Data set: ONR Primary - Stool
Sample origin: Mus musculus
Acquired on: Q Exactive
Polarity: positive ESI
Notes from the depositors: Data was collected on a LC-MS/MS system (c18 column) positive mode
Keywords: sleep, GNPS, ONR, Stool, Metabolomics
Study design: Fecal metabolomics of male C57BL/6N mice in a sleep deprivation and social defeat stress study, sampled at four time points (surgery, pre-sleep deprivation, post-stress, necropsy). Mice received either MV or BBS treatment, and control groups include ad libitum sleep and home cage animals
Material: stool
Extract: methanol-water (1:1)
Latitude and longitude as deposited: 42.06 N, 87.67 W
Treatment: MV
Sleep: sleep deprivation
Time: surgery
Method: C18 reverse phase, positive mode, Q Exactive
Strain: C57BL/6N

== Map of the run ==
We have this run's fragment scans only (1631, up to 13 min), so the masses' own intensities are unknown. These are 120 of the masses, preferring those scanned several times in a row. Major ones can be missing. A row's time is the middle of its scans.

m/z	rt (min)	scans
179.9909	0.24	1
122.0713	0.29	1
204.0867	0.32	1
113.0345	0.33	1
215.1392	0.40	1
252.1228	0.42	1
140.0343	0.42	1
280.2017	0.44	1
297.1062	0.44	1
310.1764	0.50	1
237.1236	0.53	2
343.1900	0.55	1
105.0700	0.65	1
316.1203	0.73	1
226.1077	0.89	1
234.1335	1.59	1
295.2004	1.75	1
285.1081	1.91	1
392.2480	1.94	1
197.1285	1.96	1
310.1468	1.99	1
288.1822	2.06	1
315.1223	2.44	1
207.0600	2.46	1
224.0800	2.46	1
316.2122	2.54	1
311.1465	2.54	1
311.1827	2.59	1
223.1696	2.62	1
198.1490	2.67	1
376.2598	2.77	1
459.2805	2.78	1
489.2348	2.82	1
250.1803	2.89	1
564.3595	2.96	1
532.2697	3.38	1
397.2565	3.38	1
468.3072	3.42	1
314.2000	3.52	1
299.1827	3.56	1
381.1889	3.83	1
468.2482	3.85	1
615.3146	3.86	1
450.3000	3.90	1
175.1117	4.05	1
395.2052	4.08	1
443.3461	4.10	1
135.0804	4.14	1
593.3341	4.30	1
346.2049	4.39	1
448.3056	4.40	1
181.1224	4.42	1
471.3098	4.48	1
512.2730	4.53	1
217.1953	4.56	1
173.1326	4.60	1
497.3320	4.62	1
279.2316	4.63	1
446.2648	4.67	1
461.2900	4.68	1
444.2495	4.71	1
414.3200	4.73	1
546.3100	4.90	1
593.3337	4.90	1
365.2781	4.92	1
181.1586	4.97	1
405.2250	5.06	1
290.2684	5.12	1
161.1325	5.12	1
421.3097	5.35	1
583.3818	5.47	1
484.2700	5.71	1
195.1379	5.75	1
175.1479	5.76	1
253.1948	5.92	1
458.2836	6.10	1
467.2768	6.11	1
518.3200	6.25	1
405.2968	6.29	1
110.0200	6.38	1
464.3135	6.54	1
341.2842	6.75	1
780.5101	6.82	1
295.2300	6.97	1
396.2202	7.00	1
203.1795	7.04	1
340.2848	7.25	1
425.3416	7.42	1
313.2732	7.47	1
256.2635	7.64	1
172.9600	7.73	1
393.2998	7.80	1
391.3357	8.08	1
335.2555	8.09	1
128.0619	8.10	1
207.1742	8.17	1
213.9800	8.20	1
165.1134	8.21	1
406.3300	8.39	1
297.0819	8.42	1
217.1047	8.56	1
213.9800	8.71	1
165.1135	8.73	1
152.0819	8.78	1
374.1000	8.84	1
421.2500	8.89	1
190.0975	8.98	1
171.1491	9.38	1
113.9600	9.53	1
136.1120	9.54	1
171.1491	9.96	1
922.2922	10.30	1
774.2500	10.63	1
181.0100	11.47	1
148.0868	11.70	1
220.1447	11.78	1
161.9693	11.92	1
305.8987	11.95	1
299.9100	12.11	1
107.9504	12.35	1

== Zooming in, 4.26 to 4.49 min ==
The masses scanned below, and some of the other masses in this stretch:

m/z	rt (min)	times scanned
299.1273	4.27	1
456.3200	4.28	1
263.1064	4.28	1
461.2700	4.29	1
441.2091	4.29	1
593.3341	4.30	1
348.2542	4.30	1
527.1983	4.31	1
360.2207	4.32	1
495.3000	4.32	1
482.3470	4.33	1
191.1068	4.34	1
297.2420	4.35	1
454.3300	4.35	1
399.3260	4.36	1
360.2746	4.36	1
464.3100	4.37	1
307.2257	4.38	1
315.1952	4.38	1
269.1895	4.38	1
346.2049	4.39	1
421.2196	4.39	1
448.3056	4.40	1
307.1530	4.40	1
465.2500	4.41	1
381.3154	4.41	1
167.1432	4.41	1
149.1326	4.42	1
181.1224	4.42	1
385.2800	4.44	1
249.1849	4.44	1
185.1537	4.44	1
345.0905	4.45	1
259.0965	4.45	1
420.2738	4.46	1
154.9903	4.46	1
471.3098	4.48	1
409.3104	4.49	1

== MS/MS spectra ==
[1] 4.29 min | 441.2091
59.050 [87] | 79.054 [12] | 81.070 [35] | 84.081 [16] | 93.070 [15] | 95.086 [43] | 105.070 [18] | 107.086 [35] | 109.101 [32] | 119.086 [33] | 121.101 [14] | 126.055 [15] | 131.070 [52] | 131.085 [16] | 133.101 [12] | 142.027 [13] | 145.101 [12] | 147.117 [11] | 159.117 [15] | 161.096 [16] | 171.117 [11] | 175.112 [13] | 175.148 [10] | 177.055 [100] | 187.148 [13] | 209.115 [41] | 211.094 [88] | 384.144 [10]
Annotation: By mass alone: 171.117 C13H15+, 159.117 C12H15+, 147.117 C11H15+, 145.101 C11H13+, 133.101 C10H13+, 131.085 C10H11+, 131.070 C6H11O3+, 126.055 C6H8NO2+, 121.101 C9H13+, 119.086 C9H11+, 109.101 C8H13+, 107.086 C8H11+, 105.070 C8H9+, 95.086 C7H11+, 93.070 C7H9+, 84.081 C5H10N+, 81.070 C6H9+, 79.054 C6H7+, 59.050 C3H7O+. No formula scored well. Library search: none.

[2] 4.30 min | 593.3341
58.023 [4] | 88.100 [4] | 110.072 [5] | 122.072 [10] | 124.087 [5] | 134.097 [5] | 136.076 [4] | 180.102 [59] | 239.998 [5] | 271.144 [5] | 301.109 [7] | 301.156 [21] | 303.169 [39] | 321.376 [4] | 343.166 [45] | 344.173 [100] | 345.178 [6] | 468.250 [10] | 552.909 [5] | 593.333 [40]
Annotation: Tentatively Urobilinogen, CCC1=C(C)C(Cc2[nH]c(Cc3[nH]c(CC4NC(=O)C(C)=C4CC)c(C)c3CCC(=O)O)c(CCC(=O)O)c2C)NC1=O (C33H44N4O6, [M+H]+). Likely class: Tetrapyrroles and derivatives.
Peaks: 110.072 C5H8N3+; 122.072 C6H8N3+; 124.087 C6H10N3+; 134.097 C9H12N+; 136.076 C8H10NO+; 180.102 C10H14NO2+; 271.144 C16H19N2O2+; 301.109 C18H13N4O+; 301.156 C17H21N2O3+; 343.166 C19H23N2O4+; 344.173 C19H24N2O4+•; 468.250 C26H34N3O5+; 593.333 C33H45N4O6+ precursor
Possible structures for C33H44N4O6 [M+H]+ (probability): Urobilinogen, CCC1=C(C)C(Cc2[nH]c(Cc3[nH]c(CC4NC(=O)C(C)=C4CC)c(C)c3CCC(=O)O)c(CCC(=O)O)c2C)NC1=O 58%; CCC=C(C)C(Cc1[nH]c(C=C2N=C(CC3NC(=O)C(C)=C3CC)C(C)=C2CCC(=O)O)c(CCC(=O)O)c1C)NC=O 5%; not listed 37%

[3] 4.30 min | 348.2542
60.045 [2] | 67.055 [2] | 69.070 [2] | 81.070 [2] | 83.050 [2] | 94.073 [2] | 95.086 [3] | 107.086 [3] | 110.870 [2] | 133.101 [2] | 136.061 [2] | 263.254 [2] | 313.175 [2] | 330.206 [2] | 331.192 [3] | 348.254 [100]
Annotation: The ion is C21H34NO3+. A better scan would help confirm this.
Peaks: 60.045 C2H6NO+; 67.055 C5H7+; 69.070 C5H9+; 81.070 C6H9+; 83.050 C5H7O+; 95.086 C7H11+; 107.086 C8H11+; 133.101 C10H13+; 348.254 C21H34NO3+ precursor

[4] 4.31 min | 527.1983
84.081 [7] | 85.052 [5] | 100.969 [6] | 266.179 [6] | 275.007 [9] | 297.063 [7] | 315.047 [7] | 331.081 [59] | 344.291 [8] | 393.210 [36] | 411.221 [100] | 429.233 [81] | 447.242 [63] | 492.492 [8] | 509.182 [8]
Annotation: Precursor loses SO3 to 447.242. By mass alone: 84.081 C5H10N+. No formula scored well. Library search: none.

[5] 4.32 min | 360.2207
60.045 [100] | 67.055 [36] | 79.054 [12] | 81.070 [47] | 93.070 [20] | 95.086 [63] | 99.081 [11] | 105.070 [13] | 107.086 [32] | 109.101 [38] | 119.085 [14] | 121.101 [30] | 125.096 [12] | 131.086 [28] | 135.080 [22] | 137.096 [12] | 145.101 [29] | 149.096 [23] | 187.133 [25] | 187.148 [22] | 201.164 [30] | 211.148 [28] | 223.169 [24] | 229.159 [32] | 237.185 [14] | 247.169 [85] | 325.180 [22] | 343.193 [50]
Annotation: Ion formula probably C18H34NO4S+.
Peaks: 60.045 C2H6NO+; 67.055 C5H7+; 79.054 C6H7+; 81.070 C6H9+; 93.070 C7H9+; 95.086 C7H11+; 99.081 C6H11O+; 105.070 C8H9+; 107.086 C8H11+; 109.101 C8H13+; 119.085 C9H11+; 121.101 C9H13+; 125.096 C8H13O+; 131.086 C10H11+; 135.080 C9H11O+; 137.096 C9H13O+; 145.101 C11H13+; 149.096 C10H13O+; 187.133 C10H19O3+; 187.148 C14H19+; 201.164 C15H21+; 211.148 C16H19+; 223.169 C14H23O2+; 229.159 C16H21O+; 237.185 C15H25O2+; 247.169 C16H23O2+; 343.193 C18H31O4S+ loss of NH3

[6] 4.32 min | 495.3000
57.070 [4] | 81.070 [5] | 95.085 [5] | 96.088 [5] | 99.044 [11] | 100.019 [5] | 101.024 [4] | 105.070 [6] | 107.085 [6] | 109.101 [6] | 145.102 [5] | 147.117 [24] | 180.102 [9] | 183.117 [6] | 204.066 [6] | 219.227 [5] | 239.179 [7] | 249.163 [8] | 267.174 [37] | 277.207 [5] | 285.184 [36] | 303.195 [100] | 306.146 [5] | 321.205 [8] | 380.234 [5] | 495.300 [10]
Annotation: By mass alone: 147.117 C11H15+, 109.101 C8H13+, 107.085 C8H11+, 105.070 C8H9+, 99.044 C5H7O2+. Ranked ion formulas (unconfirmed): C25H43N4O4S+, score 0.14. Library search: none.

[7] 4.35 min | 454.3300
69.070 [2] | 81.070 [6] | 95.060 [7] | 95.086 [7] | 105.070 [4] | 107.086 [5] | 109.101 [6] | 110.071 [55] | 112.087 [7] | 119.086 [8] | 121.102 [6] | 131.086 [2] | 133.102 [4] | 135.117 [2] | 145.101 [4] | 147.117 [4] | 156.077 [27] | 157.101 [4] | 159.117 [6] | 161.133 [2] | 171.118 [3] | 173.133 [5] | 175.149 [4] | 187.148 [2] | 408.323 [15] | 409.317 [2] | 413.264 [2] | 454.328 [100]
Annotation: By mass alone: 173.133 C13H17+, 159.117 C12H15+, 157.101 C12H13+, 156.077 C6H10N3O2+, 147.117 C11H15+, 145.101 C11H13+, 133.102 C10H13+, 121.102 C9H13+, 119.086 C9H11+, 112.087 C5H10N3+, 110.071 C5H8N3+, 109.101 C8H13+, 107.086 C8H11+, 105.070 C8H9+, 95.086 C7H11+, 95.060 C5H7N2+, 81.070 C6H9+. No formula scored well. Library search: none.

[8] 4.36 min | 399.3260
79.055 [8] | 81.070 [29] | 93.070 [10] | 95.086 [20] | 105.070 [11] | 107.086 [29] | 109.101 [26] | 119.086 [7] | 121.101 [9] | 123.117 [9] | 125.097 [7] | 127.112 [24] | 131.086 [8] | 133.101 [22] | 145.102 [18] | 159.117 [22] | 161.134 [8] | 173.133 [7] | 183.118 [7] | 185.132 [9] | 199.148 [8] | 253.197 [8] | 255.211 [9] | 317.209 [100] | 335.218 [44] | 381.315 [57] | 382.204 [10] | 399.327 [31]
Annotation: The ion is C27H43O2+.
Peaks: 79.055 C6H7+; 81.070 C6H9+; 93.070 C7H9+; 95.086 C7H11+; 105.070 C8H9+; 107.086 C8H11+; 109.101 C8H13+; 119.086 C9H11+; 121.101 C9H13+; 123.117 C9H15+; 125.097 C8H13O+; 127.112 C8H15O+; 131.086 C10H11+; 133.101 C10H13+; 145.102 C11H13+; 159.117 C12H15+; 173.133 C13H17+; 183.118 C14H15+; 185.132 C14H17+; 199.148 C15H19+; 255.211 C19H27+; 381.315 C27H41O+ loss of H2O; 399.327 C27H43O2+ precursor
Possible structures for C27H44O3 [M+H-H2O]+ (probability): Secalciferol, C=C1CCC(O)CC1=CC=C1CCCC2(C)C1CCC2C(C)CCC(O)C(C)(C)O 11%; not listed 89%

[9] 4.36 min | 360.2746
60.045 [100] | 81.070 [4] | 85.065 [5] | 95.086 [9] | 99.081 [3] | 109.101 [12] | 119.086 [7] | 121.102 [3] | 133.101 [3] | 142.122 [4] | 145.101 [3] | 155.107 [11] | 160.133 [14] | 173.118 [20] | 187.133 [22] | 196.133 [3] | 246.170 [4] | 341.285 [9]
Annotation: Likely formula C19H37NO5 ([M+H]+, ion C19H38NO5+).
Peaks: 60.045 C2H6NO+; 81.070 C6H9+; 85.065 C5H9O+; 95.086 C7H11+; 109.101 C8H13+; 119.086 C9H11+; 142.122 C8H16NO+; 155.107 C9H15O2+; 160.133 C8H18NO2+; 173.118 C9H17O3+; 187.133 C10H19O3+

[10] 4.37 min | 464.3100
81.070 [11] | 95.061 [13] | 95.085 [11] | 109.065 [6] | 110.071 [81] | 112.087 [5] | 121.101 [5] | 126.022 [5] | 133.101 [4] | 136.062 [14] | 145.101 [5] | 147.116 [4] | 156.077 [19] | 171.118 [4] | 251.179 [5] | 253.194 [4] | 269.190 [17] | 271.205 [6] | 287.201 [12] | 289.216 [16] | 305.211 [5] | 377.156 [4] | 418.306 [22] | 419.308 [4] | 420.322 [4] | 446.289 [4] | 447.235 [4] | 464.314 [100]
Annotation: Ion formula probably C25H42N3O5+. Likely class: Carboxylic acids and derivatives. A better scan would help confirm this.
Peaks: 81.070 C6H9+; 95.061 C5H7N2+; 95.085 C7H11+; 109.065 C7H9O+; 110.071 C5H8N3+; 112.087 C5H10N3+; 121.101 C9H13+; 133.101 C10H13+; 145.101 C11H13+; 147.116 C11H15+; 156.077 C6H10N3O2+; 171.118 C13H15+; 251.179 C19H23+; 269.190 C19H25O+; 287.201 C19H27O2+; 289.216 C19H29O2+; 305.211 C19H29O3+; 418.306 C24H40N3O3+ loss of CH2O2; 420.322 C24H42N3O3+ loss of CO2; 464.314 C25H42N3O5+ precursor

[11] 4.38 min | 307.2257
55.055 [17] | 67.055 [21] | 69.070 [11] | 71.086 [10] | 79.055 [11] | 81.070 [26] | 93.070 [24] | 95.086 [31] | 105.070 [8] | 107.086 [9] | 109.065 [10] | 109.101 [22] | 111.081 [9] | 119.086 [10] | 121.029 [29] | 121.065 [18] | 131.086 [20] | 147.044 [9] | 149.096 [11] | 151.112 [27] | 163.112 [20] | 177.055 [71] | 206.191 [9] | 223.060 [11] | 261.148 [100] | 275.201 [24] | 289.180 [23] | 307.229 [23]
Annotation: The ion is C19H31O3+.
Peaks: 55.055 C4H7+; 67.055 C5H7+; 69.070 C5H9+; 71.086 C5H11+; 79.055 C6H7+; 81.070 C6H9+; 93.070 C7H9+; 95.086 C7H11+; 105.070 C8H9+; 107.086 C8H11+; 109.065 C7H9O+; 109.101 C8H13+; 111.081 C7H11O+; 119.086 C9H11+; 121.029 C7H5O2+; 121.065 C8H9O+; 131.086 C10H11+; 147.044 C9H7O2+; 149.096 C10H13O+; 151.112 C10H15O+; 163.112 C11H15O+; 275.201 C18H27O2+ loss of CH4O; 307.229 C19H31O3+ precursor

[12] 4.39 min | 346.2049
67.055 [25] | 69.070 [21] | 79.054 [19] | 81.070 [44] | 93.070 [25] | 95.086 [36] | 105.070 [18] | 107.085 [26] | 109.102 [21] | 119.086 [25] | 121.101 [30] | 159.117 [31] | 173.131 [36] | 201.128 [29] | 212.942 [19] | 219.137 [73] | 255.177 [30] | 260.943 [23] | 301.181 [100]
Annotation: By mass alone: 159.117 C12H15+, 121.101 C9H13+, 119.086 C9H11+, 109.102 C8H13+, 107.085 C8H11+, 105.070 C8H9+, 95.086 C7H11+, 93.070 C7H9+, 81.070 C6H9+, 79.054 C6H7+, 69.070 C5H9+, 67.055 C5H7+. No formula scored well. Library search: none.

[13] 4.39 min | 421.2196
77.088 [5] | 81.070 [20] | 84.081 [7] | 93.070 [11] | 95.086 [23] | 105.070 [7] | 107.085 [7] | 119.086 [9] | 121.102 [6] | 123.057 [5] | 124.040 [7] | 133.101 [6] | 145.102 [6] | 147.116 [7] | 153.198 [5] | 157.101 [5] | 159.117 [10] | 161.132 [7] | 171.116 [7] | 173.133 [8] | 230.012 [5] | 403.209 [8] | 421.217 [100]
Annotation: Precursor loses H2O to 403.209. By mass alone: 173.133 C13H17+, 171.116 C13H15+, 161.132 C12H17+, 159.117 C12H15+, 157.101 C12H13+, 147.116 C11H15+, 145.102 C11H13+, 133.101 C10H13+, 124.040 C6H6NO2+, 121.102 C9H13+, 119.086 C9H11+, 107.085 C8H11+, 105.070 C8H9+, 95.086 C7H11+, 93.070 C7H9+, 84.081 C5H10N+, 81.070 C6H9+. Ranked ion formulas (unconfirmed): C18H33N2O9+, score 0.24. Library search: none.

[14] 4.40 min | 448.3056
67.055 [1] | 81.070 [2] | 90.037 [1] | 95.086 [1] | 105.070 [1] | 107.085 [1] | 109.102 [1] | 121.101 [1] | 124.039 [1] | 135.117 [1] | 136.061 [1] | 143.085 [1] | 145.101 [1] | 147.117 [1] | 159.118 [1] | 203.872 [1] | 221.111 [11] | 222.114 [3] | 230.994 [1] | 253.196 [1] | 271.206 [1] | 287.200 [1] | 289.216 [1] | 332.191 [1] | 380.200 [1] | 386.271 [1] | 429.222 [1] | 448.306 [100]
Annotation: Ion formula probably C26H42NO5+.

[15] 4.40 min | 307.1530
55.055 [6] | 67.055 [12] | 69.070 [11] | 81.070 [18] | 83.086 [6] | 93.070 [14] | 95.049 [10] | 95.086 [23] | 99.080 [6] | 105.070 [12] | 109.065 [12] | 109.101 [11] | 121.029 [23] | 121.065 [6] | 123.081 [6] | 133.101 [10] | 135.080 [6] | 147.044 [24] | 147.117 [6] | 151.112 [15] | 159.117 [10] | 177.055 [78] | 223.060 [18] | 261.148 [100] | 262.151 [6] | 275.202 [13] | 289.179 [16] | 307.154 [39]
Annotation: Ion formula probably C17H23O5+. A better scan would help confirm this.
Peaks: 55.055 C4H7+; 67.055 C5H7+; 69.070 C5H9+; 81.070 C6H9+; 83.086 C6H11+; 93.070 C7H9+; 95.049 C6H7O+; 95.086 C7H11+; 99.080 C6H11O+; 105.070 C8H9+; 109.065 C7H9O+; 109.101 C8H13+; 121.029 C7H5O2+; 121.065 C8H9O+; 123.081 C8H11O+; 133.101 C10H13+; 135.080 C9H11O+; 147.044 C9H7O2+; 147.117 C11H15+; 151.112 C10H15O+; 159.117 C12H15+; 177.055 C10H9O3+; 223.060 C11H11O5+ loss of C6H12; 261.148 C16H21O3+ loss of CH2O2; 307.154 C17H23O5+ precursor

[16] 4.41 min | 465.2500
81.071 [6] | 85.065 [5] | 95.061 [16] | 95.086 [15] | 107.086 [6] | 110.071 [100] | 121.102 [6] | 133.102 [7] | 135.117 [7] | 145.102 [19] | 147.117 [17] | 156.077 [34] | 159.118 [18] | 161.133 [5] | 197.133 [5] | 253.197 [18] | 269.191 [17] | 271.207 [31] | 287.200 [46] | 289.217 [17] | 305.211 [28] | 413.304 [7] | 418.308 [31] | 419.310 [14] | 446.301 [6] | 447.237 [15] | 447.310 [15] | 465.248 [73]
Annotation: By mass alone: 161.133 C12H17+, 156.077 C6H10N3O2+, 147.117 C11H15+, 145.102 C11H13+, 135.117 C10H15+, 133.102 C10H13+, 121.102 C9H13+, 110.071 C5H8N3+, 107.086 C8H11+, 95.086 C7H11+, 95.061 C5H7N2+, 85.065 C5H9O+, 81.071 C6H9+. Ranked ion formulas (unconfirmed): C26H33N4O4+, score 0.27. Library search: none.

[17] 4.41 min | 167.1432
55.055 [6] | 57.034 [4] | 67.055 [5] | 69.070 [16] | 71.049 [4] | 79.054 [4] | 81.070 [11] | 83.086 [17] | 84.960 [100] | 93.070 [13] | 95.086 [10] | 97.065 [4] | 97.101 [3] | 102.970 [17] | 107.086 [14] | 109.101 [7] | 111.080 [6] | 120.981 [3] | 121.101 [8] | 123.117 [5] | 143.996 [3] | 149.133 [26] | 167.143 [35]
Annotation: The ion is C11H19O+.

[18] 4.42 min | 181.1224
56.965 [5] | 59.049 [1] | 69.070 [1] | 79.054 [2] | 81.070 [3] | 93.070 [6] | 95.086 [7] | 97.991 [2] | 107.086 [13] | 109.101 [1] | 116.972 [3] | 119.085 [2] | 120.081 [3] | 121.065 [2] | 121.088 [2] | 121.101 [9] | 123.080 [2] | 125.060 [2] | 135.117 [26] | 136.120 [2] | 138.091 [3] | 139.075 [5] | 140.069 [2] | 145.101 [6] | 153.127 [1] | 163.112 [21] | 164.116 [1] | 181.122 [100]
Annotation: Precursor loses H2O to 163.112, 2 H2O to 145.101, CH2O2 to 135.117, C2H4O2 to 121.101. Ranked ion formulas (unconfirmed): C11H17O2+, score 0.95. Under C11H17O2+: fragments: 163.112 C11H15O+, 153.127 C10H17O+, 145.101 C11H13+, 139.075 C8H11O2+, 135.117 C10H15+, 125.060 C7H9O2+, 123.080 C8H11O+, 121.101 C9H13+, 121.065 C8H9O+, 119.085 C9H11+, 109.101 C8H13+, 107.086 C8H11+, 95.086 C7H11+, 93.070 C7H9+, 81.070 C6H9+, 79.054 C6H7+, 69.070 C5H9+, 59.049 C3H7O+. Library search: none.

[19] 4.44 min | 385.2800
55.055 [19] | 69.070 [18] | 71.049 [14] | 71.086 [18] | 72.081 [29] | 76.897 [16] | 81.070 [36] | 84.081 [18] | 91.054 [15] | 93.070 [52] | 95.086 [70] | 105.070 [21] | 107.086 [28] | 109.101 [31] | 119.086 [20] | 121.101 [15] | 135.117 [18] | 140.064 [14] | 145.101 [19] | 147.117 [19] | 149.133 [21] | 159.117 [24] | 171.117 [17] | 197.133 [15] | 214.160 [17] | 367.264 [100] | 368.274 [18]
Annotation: By mass alone: 171.117 C13H15+, 159.117 C12H15+, 149.133 C11H17+, 147.117 C11H15+, 145.101 C11H13+, 135.117 C10H15+, 121.101 C9H13+, 119.086 C9H11+, 109.101 C8H13+, 107.086 C8H11+, 105.070 C8H9+, 95.086 C7H11+, 93.070 C7H9+, 91.054 C7H7+, 84.081 C5H10N+, 81.070 C6H9+, 72.081 C4H10N+, 71.086 C5H11+, 71.049 C4H7O+, 69.070 C5H9+, 55.055 C4H7+. No formula scored well. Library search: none.

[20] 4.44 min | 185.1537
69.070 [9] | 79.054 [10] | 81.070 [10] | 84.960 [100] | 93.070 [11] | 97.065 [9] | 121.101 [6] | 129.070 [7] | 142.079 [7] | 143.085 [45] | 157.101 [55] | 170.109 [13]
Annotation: Likely formula C11H20O2 ([M+H]+, ion C11H21O2+). Some main peaks are unassigned, so the spectrum may be mixed.

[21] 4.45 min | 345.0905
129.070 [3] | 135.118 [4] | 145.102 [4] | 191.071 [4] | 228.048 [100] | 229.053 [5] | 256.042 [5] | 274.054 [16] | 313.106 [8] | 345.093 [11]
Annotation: Likely formula C17H16N2O4S ([M+H]+, ion C17H17N2O4S+). A better scan would help confirm this.
Peaks: 228.048 C13H10NOS+; 256.042 C14H10NO2S+ loss of C3H7NO2; 274.054 C14H12NO3S+ loss of C3H5NO; 345.093 C17H17N2O4S+ precursor

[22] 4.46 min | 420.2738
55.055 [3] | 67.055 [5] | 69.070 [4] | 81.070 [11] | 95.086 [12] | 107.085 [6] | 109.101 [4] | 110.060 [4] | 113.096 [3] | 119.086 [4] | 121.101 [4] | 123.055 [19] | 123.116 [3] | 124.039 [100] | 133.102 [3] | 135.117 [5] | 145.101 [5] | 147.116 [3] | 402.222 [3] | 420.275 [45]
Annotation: Ranked ion formulas (unconfirmed): C24H38NO5+, score 0.69. Under C24H38NO5+: assigned ions: 145.101 C11H13+, 135.117 C10H15+, 119.086 C9H11+, 107.085 C8H11+, 95.086 C7H11+, 81.070 C6H9+, 69.070 C5H9+, 67.055 C5H7+. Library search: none.

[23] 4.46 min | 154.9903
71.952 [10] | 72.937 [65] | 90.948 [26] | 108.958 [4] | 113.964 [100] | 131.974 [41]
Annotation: Reads as inorganic or metal-containing ion.

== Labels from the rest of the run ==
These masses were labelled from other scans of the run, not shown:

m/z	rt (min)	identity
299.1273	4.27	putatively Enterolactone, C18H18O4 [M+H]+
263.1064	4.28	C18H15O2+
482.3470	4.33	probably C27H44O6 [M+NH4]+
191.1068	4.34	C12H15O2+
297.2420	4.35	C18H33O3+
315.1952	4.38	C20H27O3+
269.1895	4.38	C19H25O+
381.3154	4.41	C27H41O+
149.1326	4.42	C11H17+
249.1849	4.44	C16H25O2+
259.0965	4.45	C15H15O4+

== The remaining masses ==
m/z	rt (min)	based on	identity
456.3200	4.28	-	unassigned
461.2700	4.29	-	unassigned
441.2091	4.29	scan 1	unassigned
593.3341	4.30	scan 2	tentatively Urobilinogen, C33H44N4O6 [M+H]+
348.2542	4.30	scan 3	probably C21H34NO3+
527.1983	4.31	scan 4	unassigned
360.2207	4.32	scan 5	tentatively C18H34NO4S+
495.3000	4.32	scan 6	unassigned
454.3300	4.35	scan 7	unassigned
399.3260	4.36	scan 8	C27H43O2+
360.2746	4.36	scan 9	probably C19H37NO5 [M+H]+
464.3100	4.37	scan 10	tentatively C25H42N3O5+
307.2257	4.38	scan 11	C19H31O3+
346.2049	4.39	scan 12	unassigned
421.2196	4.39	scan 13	unassigned
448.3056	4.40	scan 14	tentatively C26H42NO5+
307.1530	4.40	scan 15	tentatively C17H23O5+
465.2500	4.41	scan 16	unassigned
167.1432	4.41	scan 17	probably C11H19O+
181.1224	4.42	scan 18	unassigned
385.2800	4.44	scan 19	unassigned
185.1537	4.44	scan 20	probably C11H20O2 [M+H]+ (the spectrum may be mixed)
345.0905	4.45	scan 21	probably C17H16N2O4S [M+H]+
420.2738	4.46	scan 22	unassigned
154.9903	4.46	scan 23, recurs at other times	probably an inorganic or metal-containing ion (perhaps background, or a peak's tail)
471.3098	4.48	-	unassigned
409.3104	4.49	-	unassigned